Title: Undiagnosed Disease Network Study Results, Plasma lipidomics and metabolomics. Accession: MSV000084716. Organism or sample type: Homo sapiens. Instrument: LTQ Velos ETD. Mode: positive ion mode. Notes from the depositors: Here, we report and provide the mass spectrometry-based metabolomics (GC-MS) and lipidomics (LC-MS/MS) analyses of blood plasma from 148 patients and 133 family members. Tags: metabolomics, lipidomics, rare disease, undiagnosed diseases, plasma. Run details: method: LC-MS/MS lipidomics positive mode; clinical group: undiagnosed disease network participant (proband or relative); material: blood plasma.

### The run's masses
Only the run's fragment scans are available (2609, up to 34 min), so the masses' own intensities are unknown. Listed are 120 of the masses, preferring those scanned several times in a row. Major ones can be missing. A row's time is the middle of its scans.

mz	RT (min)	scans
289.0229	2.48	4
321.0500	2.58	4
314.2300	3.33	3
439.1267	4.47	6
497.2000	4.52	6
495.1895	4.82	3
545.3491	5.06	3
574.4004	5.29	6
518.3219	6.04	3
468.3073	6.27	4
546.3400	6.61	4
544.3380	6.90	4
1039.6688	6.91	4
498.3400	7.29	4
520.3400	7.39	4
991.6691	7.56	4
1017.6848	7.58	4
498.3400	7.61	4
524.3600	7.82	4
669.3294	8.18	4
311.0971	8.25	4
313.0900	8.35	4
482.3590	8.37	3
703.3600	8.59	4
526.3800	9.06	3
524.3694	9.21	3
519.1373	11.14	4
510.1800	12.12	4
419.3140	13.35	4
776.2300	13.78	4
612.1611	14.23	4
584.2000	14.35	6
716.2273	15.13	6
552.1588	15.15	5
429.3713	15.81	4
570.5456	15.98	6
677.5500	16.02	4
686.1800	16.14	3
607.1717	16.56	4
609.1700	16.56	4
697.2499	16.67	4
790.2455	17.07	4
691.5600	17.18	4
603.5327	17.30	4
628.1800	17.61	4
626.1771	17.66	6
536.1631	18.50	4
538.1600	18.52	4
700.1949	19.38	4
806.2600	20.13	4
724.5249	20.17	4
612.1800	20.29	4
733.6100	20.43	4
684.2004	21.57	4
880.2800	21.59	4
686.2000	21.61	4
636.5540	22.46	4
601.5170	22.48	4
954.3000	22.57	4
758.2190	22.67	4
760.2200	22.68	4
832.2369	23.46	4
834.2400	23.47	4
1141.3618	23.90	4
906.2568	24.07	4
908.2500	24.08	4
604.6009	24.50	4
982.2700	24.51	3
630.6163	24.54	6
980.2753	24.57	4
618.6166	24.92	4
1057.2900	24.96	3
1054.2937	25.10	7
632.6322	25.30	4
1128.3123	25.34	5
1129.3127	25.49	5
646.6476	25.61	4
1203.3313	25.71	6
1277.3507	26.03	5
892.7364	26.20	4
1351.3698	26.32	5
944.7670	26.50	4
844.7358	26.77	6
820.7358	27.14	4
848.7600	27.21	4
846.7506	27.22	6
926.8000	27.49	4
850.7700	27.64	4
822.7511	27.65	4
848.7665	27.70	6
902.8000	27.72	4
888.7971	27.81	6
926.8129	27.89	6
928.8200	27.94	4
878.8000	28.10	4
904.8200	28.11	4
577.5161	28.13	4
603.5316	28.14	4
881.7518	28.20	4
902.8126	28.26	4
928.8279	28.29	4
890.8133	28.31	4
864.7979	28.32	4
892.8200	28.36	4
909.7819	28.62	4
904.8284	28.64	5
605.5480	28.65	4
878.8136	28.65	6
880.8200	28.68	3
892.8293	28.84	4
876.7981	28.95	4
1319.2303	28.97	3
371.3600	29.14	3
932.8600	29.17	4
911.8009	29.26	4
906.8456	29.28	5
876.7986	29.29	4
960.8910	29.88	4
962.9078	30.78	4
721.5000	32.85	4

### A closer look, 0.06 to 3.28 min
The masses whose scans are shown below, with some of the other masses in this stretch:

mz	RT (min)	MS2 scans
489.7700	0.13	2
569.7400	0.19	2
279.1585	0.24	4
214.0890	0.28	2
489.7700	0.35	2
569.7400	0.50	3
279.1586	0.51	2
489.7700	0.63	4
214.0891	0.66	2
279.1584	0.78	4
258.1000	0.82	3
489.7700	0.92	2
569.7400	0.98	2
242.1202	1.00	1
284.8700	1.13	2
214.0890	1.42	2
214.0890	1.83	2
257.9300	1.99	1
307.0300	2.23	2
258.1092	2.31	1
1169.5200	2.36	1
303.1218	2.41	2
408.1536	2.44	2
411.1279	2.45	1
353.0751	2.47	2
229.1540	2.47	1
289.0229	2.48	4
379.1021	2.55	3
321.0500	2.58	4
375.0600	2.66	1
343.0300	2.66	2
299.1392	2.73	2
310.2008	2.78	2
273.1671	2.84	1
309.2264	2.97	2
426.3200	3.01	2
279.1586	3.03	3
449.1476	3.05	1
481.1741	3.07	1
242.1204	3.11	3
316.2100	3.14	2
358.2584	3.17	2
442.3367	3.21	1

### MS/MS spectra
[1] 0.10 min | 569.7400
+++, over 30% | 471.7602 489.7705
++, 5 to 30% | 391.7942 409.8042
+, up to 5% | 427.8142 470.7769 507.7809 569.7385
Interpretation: Reads as inorganic or metal-containing ion.

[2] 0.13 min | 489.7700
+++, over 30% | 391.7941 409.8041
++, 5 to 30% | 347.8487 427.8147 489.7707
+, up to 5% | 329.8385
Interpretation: Reads as inorganic or metal-containing ion.

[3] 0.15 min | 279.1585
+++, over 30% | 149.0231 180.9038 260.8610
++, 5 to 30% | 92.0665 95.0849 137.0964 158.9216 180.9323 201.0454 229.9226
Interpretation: Ion C16H23O4+, likely [M+H]+ of C16H22O4; structure open.

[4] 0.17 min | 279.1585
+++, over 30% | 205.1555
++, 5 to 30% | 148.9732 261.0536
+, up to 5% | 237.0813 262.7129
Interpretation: Ion formula probably C16H23O4+. A better scan would help confirm this. Some main peaks are unassigned, so the spectrum may be mixed.

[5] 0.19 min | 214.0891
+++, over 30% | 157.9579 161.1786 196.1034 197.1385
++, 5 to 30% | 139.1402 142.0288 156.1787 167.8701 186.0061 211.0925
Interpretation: Ion formula probably C10H16NO2S+. A better scan would help confirm this. Some main peaks are unassigned, so the spectrum may be mixed.

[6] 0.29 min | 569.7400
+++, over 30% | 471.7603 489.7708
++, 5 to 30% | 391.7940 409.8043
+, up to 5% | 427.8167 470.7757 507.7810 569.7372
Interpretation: Reads as inorganic or metal-containing ion.

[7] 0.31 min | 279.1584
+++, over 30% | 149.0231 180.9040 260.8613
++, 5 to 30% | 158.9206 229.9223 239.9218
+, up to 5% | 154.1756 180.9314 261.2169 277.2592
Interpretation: Ion C16H23O4+, likely [M+H]+ of C16H22O4; structure open. A better scan would help confirm this.
Chance of each structure for C16H22O4 [M+H]+:
- Dibutyl phthalate, CCCCOC(=O)c1ccccc1C(=O)OCCCC: 0.29
- Diisobutyl phthalate, CC(C)COC(=O)c1ccccc1C(=O)OCC(C)C: 0.09
- MEHP, CCCCC(CC)COC(=O)c1ccccc1C(=O)O: 0.06
- Octyl hydrogen phthalate, CCCCCCCCOC(=O)c1ccccc1C(=O)O: 0.04
- not listed: 0.52
Peak formulas, by exact mass:
- 149.0231 = C8H5O3+

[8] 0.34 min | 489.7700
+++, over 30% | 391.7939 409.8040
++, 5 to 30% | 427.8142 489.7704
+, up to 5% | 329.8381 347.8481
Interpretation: Reads as inorganic or metal-containing ion.

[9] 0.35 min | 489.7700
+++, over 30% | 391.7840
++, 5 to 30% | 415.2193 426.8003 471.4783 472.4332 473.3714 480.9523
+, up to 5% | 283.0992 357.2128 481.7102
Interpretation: Reads as inorganic or metal-containing ion. A better scan would help confirm this.

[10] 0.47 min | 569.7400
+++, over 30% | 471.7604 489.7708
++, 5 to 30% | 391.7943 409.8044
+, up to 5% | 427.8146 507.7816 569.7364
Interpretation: Reads as inorganic or metal-containing ion.

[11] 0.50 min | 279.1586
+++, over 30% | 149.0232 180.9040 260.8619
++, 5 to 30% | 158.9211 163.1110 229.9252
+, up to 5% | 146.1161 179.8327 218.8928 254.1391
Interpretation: Ion formula probably C16H23O4+. A better scan would help confirm this.
Peak formulas, by exact mass:
- 163.1110 = C11H15O+
- 149.0232 = C8H5O3+

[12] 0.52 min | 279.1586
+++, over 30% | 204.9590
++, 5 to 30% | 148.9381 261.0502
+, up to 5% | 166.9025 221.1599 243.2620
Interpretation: Ion formula probably C16H23O4+. A better scan would help confirm this. Some main peaks are unassigned, so the spectrum may be mixed.

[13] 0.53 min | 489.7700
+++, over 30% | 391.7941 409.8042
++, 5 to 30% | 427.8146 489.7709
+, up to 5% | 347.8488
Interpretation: Reads as inorganic or metal-containing ion.

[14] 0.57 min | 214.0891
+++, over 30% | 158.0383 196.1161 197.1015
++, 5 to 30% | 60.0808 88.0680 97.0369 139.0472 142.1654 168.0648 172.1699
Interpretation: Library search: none. No confident formula. Small ions: 60.0808 C3H10N+.

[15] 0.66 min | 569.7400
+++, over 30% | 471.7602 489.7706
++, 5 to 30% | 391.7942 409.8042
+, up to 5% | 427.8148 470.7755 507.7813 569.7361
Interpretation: Reads as inorganic or metal-containing ion.

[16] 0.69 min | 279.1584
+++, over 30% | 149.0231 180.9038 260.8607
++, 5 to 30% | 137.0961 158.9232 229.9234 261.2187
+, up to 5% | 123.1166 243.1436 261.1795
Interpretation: Ion C16H23O4+, likely [M+H]+ of C16H22O4; structure open. Likely class: Benzene and substituted derivatives. A better scan would help confirm this.
Peak formulas, by exact mass:
- 149.0231 = C8H5O3+
- 137.0961 = C9H13O+
- 123.1166 = C9H15+

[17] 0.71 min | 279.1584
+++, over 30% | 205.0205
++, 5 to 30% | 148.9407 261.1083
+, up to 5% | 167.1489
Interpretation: Ion formula probably C16H23O4+. A better scan would help confirm this. Some main peaks are unassigned, so the spectrum may be mixed.

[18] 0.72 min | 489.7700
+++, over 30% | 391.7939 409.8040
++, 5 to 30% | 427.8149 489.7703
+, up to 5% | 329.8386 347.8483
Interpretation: Reads as inorganic or metal-containing ion.

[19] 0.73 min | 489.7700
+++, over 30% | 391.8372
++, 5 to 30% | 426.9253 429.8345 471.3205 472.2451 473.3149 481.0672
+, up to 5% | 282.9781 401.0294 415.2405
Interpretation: Reads as inorganic or metal-containing ion. A better scan would help confirm this.

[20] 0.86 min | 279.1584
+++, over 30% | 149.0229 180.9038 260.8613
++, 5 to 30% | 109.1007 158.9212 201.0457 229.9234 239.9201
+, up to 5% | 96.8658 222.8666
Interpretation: Ion C16H23O4+, likely [M+H]+ of C16H22O4; structure open. Likely class: Benzene and substituted derivatives.
Peak formulas, by exact mass:
- 149.0229 = C8H5O3+
- 109.1007 = C8H13+

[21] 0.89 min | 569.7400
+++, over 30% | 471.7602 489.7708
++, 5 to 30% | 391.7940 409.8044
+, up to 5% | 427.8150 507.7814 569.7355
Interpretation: Reads as inorganic or metal-containing ion.

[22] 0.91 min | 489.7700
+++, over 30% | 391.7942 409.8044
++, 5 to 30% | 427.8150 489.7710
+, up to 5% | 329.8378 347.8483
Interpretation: Reads as inorganic or metal-containing ion.

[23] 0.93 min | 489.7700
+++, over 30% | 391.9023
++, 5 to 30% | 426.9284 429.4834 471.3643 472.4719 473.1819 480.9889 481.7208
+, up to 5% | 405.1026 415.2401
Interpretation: Reads as inorganic or metal-containing ion. A better scan would help confirm this.

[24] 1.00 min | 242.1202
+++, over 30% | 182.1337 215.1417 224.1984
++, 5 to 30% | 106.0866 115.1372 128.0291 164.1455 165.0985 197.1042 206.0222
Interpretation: Ion formula probably C12H20NO2S+. A better scan would help confirm this. Some main peaks are unassigned, so the spectrum may be mixed.

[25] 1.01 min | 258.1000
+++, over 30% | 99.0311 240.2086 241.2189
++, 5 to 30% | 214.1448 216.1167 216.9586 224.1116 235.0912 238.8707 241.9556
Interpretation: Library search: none. No confident formula. Neutral losses: H2S to 224.1116.

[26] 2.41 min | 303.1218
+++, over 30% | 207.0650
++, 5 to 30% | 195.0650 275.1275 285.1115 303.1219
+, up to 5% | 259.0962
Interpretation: Best formula C17H18O5 as [M+H]+; not identified further.
Peak formulas, by exact mass:
- 303.1219 = precursor
- 285.1115 = C17H17O4+ loss of H2O
- 275.1275 = C16H19O4+ loss of CO
- 259.0962 = C15H15O4+ loss of C2H4O
- 207.0650 = C11H11O4+ loss of C6H8O
- 195.0650 = C10H11O4+

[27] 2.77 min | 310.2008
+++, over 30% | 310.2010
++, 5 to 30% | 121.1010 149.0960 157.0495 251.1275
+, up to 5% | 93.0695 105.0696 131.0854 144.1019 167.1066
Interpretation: Ion formula probably C17H28NO4+. Likely class: Fatty Acyls.
Peak formulas, by exact mass:
- 310.2010 = precursor
- 251.1275 = C14H19O4+ loss of C3H9N
- 167.1066 = C10H15O2+
- 157.0495 = C7H9O4+
- 149.0960 = C10H13O+
- 144.1019 = C7H14NO2+
- 131.0854 = C10H11+
- 121.1010 = C9H13+
- 105.0696 = C8H9+
- 93.0695 = C7H9+

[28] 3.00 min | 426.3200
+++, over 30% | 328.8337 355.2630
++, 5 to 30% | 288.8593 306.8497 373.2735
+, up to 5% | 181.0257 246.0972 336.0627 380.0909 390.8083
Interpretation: Ion formula probably C24H44NO5+. Some main peaks are unassigned, so the spectrum may be mixed.

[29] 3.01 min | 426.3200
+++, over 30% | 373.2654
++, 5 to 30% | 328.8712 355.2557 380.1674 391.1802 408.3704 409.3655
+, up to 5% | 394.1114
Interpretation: Ion formula probably C24H44NO5+. Some main peaks are unassigned, so the spectrum may be mixed.

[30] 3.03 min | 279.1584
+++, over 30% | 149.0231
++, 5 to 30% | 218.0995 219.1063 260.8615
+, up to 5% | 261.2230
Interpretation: Ion C16H23O4+, likely [M+H]+ of C16H22O4; structure open. Likely class: Benzene and substituted derivatives. A better scan would help confirm this.
Peak formulas, by exact mass:
- 149.0231 = C8H5O3+

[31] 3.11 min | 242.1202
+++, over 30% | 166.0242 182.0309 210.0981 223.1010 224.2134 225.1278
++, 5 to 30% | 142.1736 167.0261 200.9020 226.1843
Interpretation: Ion formula probably C12H20NO2S+. A better scan would help confirm this. Some main peaks are unassigned, so the spectrum may be mixed.

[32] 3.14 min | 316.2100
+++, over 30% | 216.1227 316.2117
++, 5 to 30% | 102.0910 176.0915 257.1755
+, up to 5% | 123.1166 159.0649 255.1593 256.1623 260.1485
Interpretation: Ion C16H30NO5+, likely [M+H]+ of C16H29NO5; structure open.
Chance of each structure for C16H29NO5 [M+H]+:
- COC(=O)CCC(=O)OCCN1C(C)(C)CC(O)CC1(C)C: 0.37
- C=C(CC(=O)OC)OOCCN1C(C)(C)CC(O)CC1(C)C: 0.17
- not listed: 0.46
Peak formulas, by exact mass:
- 316.2117 = precursor
- 216.1227 = C10H18NO4+
- 176.0915 = C7H14NO4+
- 159.0649 = C7H11O4+
- 123.1166 = C9H15+
- 102.0910 = C5H12NO+

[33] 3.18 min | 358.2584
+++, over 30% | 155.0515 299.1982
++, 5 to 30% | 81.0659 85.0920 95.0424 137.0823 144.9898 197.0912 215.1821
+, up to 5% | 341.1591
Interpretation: Ion formula C19H36NO5+; adduct and structure open. A better scan would help confirm this. Some main peaks are unassigned, so the spectrum may be mixed.

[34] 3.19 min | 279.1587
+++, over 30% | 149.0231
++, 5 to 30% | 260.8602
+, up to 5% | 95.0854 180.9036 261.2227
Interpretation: Ion C16H23O4+, likely [M+H]+ of C16H22O4; structure open.
Peak formulas, by exact mass:
- 149.0231 = C8H5O3+

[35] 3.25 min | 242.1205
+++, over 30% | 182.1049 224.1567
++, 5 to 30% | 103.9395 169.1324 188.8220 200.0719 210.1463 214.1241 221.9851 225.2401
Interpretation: Ion formula probably C12H20NO2S+. A better scan would help confirm this. Some main peaks are unassigned, so the spectrum may be mixed.

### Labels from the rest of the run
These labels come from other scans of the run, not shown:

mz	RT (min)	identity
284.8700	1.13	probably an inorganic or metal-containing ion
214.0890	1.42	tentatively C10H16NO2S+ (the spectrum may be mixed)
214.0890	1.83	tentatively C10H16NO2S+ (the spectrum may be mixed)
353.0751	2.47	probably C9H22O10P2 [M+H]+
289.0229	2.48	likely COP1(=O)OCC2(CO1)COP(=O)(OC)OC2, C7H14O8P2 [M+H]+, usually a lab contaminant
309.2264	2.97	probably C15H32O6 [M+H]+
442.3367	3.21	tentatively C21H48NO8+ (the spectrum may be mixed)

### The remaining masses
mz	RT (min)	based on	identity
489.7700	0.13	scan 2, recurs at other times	probably an inorganic or metal-containing ion (perhaps background, or a peak's tail)
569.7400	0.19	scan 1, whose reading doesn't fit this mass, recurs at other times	unassigned (perhaps background, or a peak's tail)
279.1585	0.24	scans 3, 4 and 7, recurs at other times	probably C16H22O4 [M+H]+ (perhaps background, or a peak's tail)
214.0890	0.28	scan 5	tentatively C10H16NO2S+ (the spectrum may be mixed)
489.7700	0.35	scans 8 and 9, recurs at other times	probably an inorganic or metal-containing ion (perhaps background, or a peak's tail)
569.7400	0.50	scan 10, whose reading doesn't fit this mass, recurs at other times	unassigned (perhaps background, or a peak's tail)
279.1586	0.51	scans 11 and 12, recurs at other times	tentatively C16H23O4+ (perhaps background, or a peak's tail)
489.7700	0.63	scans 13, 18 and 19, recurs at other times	probably an inorganic or metal-containing ion (perhaps background, or a peak's tail)
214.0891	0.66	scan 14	unassigned
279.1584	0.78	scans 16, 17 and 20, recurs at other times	probably C16H22O4 [M+H]+ (perhaps background, or a peak's tail)
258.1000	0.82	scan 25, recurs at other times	unassigned (perhaps background, or a peak's tail)
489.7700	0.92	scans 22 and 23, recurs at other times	probably an inorganic or metal-containing ion (perhaps background, or a peak's tail)
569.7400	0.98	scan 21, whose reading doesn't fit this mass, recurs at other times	unassigned (perhaps background, or a peak's tail)
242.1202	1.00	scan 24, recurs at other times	tentatively C12H20NO2S+ (the spectrum may be mixed) (perhaps background, or a peak's tail)
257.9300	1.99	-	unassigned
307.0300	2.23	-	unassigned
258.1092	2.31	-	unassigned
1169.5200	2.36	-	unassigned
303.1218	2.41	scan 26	probably C17H18O5 [M+H]+
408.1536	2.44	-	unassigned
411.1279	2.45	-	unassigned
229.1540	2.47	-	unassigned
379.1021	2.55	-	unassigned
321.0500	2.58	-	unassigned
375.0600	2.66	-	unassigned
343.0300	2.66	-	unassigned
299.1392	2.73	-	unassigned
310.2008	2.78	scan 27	tentatively C17H28NO4+
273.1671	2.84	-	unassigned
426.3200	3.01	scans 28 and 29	tentatively C24H44NO5+ (the spectrum may be mixed)
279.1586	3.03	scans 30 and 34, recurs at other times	probably C16H22O4 [M+H]+ (perhaps background, or a peak's tail)
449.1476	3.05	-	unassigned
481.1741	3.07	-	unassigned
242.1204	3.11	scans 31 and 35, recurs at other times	tentatively C12H20NO2S+ (the spectrum may be mixed) (perhaps background, or a peak's tail)
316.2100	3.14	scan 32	probably C16H29NO5 [M+H]+
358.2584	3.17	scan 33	probably C19H36NO5+ (the spectrum may be mixed)